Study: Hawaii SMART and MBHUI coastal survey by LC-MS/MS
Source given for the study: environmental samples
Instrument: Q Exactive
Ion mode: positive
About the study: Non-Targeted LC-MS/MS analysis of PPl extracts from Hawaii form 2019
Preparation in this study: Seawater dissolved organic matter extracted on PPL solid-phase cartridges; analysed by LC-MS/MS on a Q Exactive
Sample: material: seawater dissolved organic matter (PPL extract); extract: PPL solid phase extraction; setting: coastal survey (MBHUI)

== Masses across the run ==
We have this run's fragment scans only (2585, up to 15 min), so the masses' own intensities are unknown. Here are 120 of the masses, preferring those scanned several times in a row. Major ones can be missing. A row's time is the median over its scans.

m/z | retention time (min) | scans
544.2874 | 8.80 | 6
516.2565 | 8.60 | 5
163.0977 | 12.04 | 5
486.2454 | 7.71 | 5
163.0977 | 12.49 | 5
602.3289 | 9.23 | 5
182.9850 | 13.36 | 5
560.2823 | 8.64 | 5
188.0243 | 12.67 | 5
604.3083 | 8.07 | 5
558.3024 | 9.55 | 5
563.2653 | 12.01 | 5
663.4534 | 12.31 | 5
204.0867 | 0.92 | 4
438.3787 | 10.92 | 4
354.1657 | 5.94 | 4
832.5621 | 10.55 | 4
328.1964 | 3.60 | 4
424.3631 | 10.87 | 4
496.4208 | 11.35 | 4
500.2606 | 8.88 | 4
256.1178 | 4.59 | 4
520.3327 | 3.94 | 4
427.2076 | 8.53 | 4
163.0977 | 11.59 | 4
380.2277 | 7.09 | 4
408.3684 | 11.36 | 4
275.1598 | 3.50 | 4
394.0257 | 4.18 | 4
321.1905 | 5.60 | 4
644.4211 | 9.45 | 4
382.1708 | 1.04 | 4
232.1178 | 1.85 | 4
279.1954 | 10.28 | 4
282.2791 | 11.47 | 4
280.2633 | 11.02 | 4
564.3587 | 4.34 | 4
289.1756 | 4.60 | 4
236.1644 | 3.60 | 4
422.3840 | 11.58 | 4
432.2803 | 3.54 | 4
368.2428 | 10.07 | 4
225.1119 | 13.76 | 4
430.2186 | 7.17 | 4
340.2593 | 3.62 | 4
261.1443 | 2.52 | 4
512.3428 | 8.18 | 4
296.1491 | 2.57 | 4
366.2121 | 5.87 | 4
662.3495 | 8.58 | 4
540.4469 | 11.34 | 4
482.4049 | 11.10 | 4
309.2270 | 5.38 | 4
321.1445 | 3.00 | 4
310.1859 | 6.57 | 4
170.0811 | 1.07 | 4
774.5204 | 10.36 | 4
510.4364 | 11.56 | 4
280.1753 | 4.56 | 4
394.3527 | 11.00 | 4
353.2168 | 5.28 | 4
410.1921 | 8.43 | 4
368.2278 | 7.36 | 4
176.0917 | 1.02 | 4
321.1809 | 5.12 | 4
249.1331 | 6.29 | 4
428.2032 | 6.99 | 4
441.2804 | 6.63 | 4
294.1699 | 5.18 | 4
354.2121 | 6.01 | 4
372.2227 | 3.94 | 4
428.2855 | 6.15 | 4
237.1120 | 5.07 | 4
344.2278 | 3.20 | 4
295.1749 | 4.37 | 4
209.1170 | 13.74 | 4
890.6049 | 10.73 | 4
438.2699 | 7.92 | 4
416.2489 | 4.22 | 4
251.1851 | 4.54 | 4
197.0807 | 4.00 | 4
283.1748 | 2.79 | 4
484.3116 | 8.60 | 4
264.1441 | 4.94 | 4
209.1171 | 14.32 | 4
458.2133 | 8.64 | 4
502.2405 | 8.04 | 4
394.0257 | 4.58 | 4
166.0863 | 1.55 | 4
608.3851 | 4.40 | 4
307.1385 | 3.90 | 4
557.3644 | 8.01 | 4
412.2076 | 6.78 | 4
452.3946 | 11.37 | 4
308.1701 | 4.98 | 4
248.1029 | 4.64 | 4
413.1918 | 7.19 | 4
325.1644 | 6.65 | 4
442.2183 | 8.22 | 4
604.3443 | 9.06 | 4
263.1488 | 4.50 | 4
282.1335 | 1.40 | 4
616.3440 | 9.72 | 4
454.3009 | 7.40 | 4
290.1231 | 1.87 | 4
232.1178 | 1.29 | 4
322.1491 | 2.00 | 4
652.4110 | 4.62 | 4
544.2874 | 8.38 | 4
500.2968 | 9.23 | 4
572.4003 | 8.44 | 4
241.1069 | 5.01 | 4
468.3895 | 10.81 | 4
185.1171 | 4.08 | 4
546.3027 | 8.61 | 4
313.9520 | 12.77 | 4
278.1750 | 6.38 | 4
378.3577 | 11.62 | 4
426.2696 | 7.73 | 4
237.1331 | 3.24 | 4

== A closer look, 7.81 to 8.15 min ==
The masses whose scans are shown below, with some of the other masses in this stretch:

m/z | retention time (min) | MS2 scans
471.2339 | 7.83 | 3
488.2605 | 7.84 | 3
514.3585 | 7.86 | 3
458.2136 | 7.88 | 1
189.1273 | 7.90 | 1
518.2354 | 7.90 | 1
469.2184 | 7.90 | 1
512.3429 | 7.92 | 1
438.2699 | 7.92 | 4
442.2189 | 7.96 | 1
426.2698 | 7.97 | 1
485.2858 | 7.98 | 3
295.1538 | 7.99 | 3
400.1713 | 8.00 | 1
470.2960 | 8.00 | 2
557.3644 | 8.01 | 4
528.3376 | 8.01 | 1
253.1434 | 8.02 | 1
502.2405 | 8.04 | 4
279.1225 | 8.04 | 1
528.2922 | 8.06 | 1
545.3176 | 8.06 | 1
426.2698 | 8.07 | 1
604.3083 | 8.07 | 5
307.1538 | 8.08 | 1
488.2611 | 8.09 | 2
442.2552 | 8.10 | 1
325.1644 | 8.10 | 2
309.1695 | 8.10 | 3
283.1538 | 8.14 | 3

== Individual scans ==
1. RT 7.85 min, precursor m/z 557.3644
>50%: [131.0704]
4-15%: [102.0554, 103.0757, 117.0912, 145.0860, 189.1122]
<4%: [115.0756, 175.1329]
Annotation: Small ions: 145.0860 C7H13O3+, 131.0704 C6H11O3+, 117.0912 C6H13O2+, 103.0757 C5H11O2+, 102.0554 C4H8NO2+. Formula candidates: C25H53N2O11+, score 0.18. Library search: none.

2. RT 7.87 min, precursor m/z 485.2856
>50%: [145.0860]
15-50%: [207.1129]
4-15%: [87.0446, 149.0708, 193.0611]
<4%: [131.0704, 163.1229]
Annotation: Small ions: 145.0860 C7H13O3+, 87.0446 C4H7O2+. Formula candidates: C24H41N2O8+, score 0.43. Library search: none.

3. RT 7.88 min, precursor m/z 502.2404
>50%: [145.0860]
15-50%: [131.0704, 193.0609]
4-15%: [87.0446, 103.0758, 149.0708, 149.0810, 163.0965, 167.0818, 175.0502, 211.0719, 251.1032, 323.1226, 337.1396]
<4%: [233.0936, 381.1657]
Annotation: Small ions: 167.0818 C8H11N2O2+, 149.0810 C6H13O4+, 145.0860 C7H13O3+, 131.0704 C6H11O3+, 103.0758 C5H11O2+, 87.0446 C4H7O2+. No confident formula. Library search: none.

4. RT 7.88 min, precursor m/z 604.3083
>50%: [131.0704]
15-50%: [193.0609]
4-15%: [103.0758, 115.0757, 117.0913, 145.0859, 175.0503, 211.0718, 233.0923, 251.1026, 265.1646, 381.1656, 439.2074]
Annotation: Small ions: 145.0859 C7H13O3+, 131.0704 C6H11O3+, 115.0757 C6H11O2+, 103.0758 C5H11O2+. No confident formula. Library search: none.

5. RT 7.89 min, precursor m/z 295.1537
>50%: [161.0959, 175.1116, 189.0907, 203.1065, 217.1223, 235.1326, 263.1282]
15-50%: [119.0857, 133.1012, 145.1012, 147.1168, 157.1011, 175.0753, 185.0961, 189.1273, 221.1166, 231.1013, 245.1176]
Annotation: Ion formula C16H23O5+; adduct and structure open.
Assigned peaks: 263.1282 C15H19O4+ (CH4O lost); 245.1176 C15H17O3+; 217.1223 C14H17O2+ (C2H6O3 lost); 203.1065 C13H15O2+ (C3H8O3 lost); 189.1273 C13H17O+; 189.0907 C12H13O2+; 185.0961 C13H13O+; 175.1116 C12H15O+; 175.0753 C11H11O2+; 161.0959 C11H13O+; 157.1011 C12H13+; 147.1168 C11H15+; 145.1012 C11H13+; 133.1012 C10H13+; 119.0857 C9H11+

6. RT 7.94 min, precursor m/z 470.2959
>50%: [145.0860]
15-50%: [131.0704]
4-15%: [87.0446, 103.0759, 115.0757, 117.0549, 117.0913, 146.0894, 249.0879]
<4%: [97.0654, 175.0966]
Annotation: C21H44NO10+; most likely C21H40O10 as [M+NH4]+. No structure assigned.
Assigned peaks: 145.0860 C7H13O3+; 131.0704 C6H11O3+; 117.0913 C6H13O2+; 117.0549 C5H9O3+; 115.0757 C6H11O2+; 103.0759 C5H11O2+; 87.0446 C4H7O2+
Ranked candidates for C21H40O10 [M+NH4]+: C=COCCOCCOCCOCCOCCOCCOCCOCCC(=O)OCC (19%); not listed (81%)

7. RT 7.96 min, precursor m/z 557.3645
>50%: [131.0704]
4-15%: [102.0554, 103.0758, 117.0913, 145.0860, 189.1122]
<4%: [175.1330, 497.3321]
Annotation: Small ions: 145.0860 C7H13O3+, 131.0704 C6H11O3+, 117.0913 C6H13O2+, 103.0758 C5H11O2+, 102.0554 C4H8NO2+. No confident formula. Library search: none.

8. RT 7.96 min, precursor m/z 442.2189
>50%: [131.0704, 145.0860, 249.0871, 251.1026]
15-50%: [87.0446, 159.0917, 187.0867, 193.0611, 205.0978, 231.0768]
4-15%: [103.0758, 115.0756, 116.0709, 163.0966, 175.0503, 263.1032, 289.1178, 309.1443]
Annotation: Small ions: 145.0860 C7H13O3+, 131.0704 C6H11O3+, 116.0709 C5H10NO2+, 115.0756 C6H11O2+, 103.0758 C5H11O2+, 87.0446 C4H7O2+. No confident formula. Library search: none.

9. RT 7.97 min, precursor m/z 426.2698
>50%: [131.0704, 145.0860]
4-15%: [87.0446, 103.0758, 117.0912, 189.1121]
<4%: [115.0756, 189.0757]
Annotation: C19H40NO9+; most likely C19H36O9 as [M+NH4]+. No structure assigned.
Assigned peaks: 189.1121 C9H17O4+; 145.0860 C7H13O3+; 131.0704 C6H11O3+; 117.0912 C6H13O2+; 103.0758 C5H11O2+; 87.0446 C4H7O2+

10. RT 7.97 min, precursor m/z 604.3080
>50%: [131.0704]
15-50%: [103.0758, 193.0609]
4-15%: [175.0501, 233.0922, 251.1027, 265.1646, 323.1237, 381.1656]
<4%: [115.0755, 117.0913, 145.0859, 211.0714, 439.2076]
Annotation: Small ions: 131.0704 C6H11O3+, 103.0758 C5H11O2+. No confident formula. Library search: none.

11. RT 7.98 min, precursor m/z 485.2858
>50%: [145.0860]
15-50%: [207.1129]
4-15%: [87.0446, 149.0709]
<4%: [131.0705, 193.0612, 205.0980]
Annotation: Formula candidates: C24H41N2O8+, score 0.63. Under C24H41N2O8+: peaks explained: 207.1129 C11H15N2O2+, 149.0709 C8H9N2O+, 145.0860 C7H13O3+, 87.0446 C4H7O2+. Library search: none.

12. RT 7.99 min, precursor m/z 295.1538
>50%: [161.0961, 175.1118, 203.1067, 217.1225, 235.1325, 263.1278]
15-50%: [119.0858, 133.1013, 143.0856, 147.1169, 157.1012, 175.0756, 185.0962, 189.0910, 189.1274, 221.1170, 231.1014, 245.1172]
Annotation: C16H23O5+; most likely C16H22O5 as [M+H]+. No structure assigned.
Assigned peaks: 263.1278 C15H19O4+ (CH4O lost); 245.1172 C15H17O3+; 231.1014 C14H15O3+; 221.1170 C13H17O3+ (C3H6O2 lost); 217.1225 C14H17O2+ (C2H6O3 lost); 203.1067 C13H15O2+ (C3H8O3 lost); 189.1274 C13H17O+; 189.0910 C12H13O2+; 185.0962 C13H13O+; 175.1118 C12H15O+; 175.0756 C11H11O2+; 161.0961 C11H13O+; 157.1012 C12H13+; 147.1169 C11H15+; 143.0856 C11H11+; 133.1013 C10H13+; 119.0858 C9H11+

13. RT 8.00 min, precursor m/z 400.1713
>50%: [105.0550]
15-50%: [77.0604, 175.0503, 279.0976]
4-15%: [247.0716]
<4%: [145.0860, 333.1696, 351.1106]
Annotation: Small ions: 105.0550 C4H9O3+, 77.0604 C3H9O2+. Formula candidates: C17H26N3O8+, score 0.44. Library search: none.

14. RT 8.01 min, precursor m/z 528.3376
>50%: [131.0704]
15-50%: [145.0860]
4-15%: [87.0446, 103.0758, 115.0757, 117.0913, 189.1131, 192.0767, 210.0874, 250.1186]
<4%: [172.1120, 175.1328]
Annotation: C24H50NO11+; most likely C24H46O11 as [M+NH4]+. No structure assigned.
Assigned peaks: 189.1131 C9H17O4+; 145.0860 C7H13O3+; 131.0704 C6H11O3+; 117.0913 C6H13O2+; 115.0757 C6H11O2+; 103.0758 C5H11O2+; 87.0446 C4H7O2+

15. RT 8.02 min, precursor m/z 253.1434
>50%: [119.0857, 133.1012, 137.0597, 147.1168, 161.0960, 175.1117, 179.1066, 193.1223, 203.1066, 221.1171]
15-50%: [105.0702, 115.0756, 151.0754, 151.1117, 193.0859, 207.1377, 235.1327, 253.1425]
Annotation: C14H21O4+; most likely C14H20O4 as [M+H]+. No structure assigned.
Assigned peaks: 253.1425 C14H21O4+ precursor; 235.1327 C14H19O3+ (H2O lost); 221.1171 C13H17O3+ (CH4O lost); 207.1377 C13H19O2+ (CH2O2 lost); 203.1066 C13H15O2+; 193.1223 C12H17O2+ (C2H4O2 lost); 193.0859 C11H13O3+ (C3H8O lost); 179.1066 C11H15O2+ (C3H6O2 lost); 175.1117 C12H15O+ (C2H6O3 lost); 161.0960 C11H13O+ (C3H8O3 lost); 151.1117 C10H15O+; 151.0754 C9H11O2+; 147.1168 C11H15+; 137.0597 C8H9O2+; 133.1012 C10H13+; 119.0857 C9H11+; 115.0756 C6H11O2+; 105.0702 C8H9+

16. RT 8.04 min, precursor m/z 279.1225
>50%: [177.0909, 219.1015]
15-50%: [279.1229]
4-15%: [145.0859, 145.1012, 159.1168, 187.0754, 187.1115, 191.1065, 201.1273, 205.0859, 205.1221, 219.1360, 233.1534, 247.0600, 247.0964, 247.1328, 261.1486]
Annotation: Ion formula C15H19O5+; adduct and structure open.
Assigned peaks: 279.1229 C15H19O5+ precursor; 247.0964 C14H15O4+ (CH4O lost); 219.1015 C13H15O3+ (C2H4O2 lost); 205.1221 C13H17O2+ (C2H2O3 lost); 205.0859 C12H13O3+ (C3H6O2 lost); 201.1273 C14H17O+ (CH2O4 lost); 191.1065 C12H15O2+ (C3H4O3 lost); 187.1115 C13H15O+ (C2H4O4 lost); 187.0754 C12H11O2+ (C3H8O3 lost); 177.0909 C11H13O2+; 159.1168 C12H15+; 145.1012 C11H13+; 145.0859 C7H13O3+

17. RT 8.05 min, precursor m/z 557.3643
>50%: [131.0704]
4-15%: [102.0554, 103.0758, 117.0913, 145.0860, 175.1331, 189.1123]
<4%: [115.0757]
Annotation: Small ions: 145.0860 C7H13O3+, 131.0704 C6H11O3+, 117.0913 C6H13O2+, 103.0758 C5H11O2+, 102.0554 C4H8NO2+. Formula candidates: C25H53N2O11+, score 0.13. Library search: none.

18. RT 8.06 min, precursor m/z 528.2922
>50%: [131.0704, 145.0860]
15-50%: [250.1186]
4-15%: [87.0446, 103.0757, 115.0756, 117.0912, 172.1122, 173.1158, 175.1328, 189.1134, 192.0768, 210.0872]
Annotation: Small ions: 172.1122 C12H14N+, 145.0860 C7H13O3+, 131.0704 C6H11O3+, 117.0912 C6H13O2+, 115.0756 C6H11O2+, 103.0757 C5H11O2+, 87.0446 C4H7O2+. No confident formula. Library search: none.

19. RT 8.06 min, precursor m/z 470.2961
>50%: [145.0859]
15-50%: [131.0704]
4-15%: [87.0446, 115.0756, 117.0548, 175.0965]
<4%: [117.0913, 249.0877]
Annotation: C21H44NO10+; most likely C21H40O10 as [M+NH4]+. No structure assigned.
Assigned peaks: 175.0965 C8H15O4+; 145.0859 C7H13O3+; 131.0704 C6H11O3+; 117.0548 C5H9O3+; 115.0756 C6H11O2+; 87.0446 C4H7O2+
Ranked candidates for C21H40O10 [M+NH4]+: C=COCCOCCOCCOCCOCCOCCOCCOCCC(=O)OCC (19%); not listed (81%)

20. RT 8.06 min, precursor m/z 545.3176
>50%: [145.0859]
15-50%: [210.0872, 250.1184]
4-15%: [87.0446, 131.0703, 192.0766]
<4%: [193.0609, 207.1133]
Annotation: Small ions: 145.0859 C7H13O3+, 87.0446 C4H7O2+. No confident formula. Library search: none.

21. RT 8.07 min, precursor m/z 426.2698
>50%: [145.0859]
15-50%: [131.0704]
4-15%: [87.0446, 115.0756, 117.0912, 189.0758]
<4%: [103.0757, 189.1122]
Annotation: C19H40NO9+; most likely C19H36O9 as [M+NH4]+. No structure assigned.
Assigned peaks: 189.0758 C8H13O5+; 145.0859 C7H13O3+; 131.0704 C6H11O3+; 117.0912 C6H13O2+; 115.0756 C6H11O2+; 87.0446 C4H7O2+

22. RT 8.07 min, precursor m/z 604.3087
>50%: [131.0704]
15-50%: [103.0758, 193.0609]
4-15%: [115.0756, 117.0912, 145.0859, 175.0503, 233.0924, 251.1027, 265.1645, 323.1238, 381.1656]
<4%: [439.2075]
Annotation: Small ions: 145.0859 C7H13O3+, 131.0704 C6H11O3+, 115.0756 C6H11O2+, 103.0758 C5H11O2+. No confident formula. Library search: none.

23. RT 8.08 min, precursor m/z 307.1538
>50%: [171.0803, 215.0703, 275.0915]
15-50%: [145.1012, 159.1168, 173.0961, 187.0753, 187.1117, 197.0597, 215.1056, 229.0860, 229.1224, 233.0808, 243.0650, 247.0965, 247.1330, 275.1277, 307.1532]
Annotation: Ion formula C17H23O5+; adduct and structure open.
Assigned peaks: 307.1532 C17H23O5+ precursor; 275.1277 C16H19O4+ (CH4O lost); 247.1330 C15H19O3+ (C2H4O2 lost); 247.0965 C14H15O4+ (C3H8O lost); 233.0808 C13H13O4+ (C4H10O lost); 229.1224 C15H17O2+ (C2H6O3 lost); 229.0860 C14H13O3+; 187.1117 C13H15O+; 187.0753 C12H11O2+; 173.0961 C12H13O+; 171.0803 C12H11O+; 159.1168 C12H15+; 145.1012 C11H13+
Ranked candidates for C17H22O5 [M+H]+: Viscidulin B, C=C1CC(OC(C)=O)C2C(C)C(=O)OC2C2C1CC1OC12C (13%); CC(=O)OC1CC(=O)C(C)=C2C3OC(=O)C(C)C3CCC21C (5%); CC(=O)OC1CC2(C)CCC3C(C)C(=O)OC3C2=C(C)C1=O (4%); not listed (78%)

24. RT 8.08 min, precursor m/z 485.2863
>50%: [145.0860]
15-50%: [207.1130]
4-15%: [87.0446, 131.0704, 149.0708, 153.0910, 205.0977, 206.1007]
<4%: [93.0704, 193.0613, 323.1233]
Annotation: Tentative composition C22H46O9P+. The call may need more than this one scan.
Assigned peaks: 153.0910 C9H13O2+; 145.0860 C7H13O3+; 131.0704 C6H11O3+; 87.0446 C4H7O2+

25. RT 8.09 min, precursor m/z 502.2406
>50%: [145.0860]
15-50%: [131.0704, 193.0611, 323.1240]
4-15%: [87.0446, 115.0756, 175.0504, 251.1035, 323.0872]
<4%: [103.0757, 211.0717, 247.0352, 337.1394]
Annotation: Small ions: 145.0860 C7H13O3+, 131.0704 C6H11O3+, 115.0756 C6H11O2+, 87.0446 C4H7O2+. No confident formula. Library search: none.

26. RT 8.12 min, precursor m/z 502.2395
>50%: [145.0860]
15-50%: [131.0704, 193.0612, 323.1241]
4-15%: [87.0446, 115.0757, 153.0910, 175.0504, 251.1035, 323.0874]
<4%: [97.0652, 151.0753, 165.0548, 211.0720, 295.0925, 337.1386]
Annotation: Small ions: 145.0860 C7H13O3+, 131.0704 C6H11O3+, 115.0757 C6H11O2+, 87.0446 C4H7O2+. No confident formula. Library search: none.

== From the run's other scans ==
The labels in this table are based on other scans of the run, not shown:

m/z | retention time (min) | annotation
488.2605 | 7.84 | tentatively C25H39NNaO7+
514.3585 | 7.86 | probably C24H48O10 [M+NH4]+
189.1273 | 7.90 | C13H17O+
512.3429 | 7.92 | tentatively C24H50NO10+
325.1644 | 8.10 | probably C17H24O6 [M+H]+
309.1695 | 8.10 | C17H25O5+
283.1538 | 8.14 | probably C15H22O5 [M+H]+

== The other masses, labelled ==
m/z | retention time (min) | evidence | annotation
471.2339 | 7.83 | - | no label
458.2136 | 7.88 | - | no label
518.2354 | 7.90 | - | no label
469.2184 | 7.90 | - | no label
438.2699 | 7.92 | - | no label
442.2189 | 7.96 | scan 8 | no label
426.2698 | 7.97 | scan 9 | probably C19H36O9 [M+NH4]+
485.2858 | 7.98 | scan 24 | tentatively C22H46O9P+
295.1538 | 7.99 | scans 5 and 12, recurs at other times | probably C16H22O5 [M+H]+ (perhaps background, or a peak's tail)
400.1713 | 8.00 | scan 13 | no label
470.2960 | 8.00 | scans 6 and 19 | probably C21H40O10 [M+NH4]+
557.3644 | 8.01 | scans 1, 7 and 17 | no label
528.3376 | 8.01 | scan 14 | probably C24H46O11 [M+NH4]+
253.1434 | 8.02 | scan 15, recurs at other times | probably C14H20O4 [M+H]+ (perhaps background, or a peak's tail)
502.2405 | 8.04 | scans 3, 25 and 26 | no label
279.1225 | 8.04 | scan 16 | C15H19O5+
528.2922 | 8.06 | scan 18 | no label
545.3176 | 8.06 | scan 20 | no label
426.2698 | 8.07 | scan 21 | probably C19H36O9 [M+NH4]+
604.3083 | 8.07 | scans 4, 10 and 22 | no label
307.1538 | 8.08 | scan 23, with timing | probably [M+H-H2O]+ of the molecule that gives 325.1644 (C17H24O6)
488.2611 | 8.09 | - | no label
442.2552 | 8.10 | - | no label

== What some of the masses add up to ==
- At 8.10 min, 2 masses probably come from one molecule, C17H24O6: 325.1644 [M+H]+ and 307.1538 [M+H-H2O]+.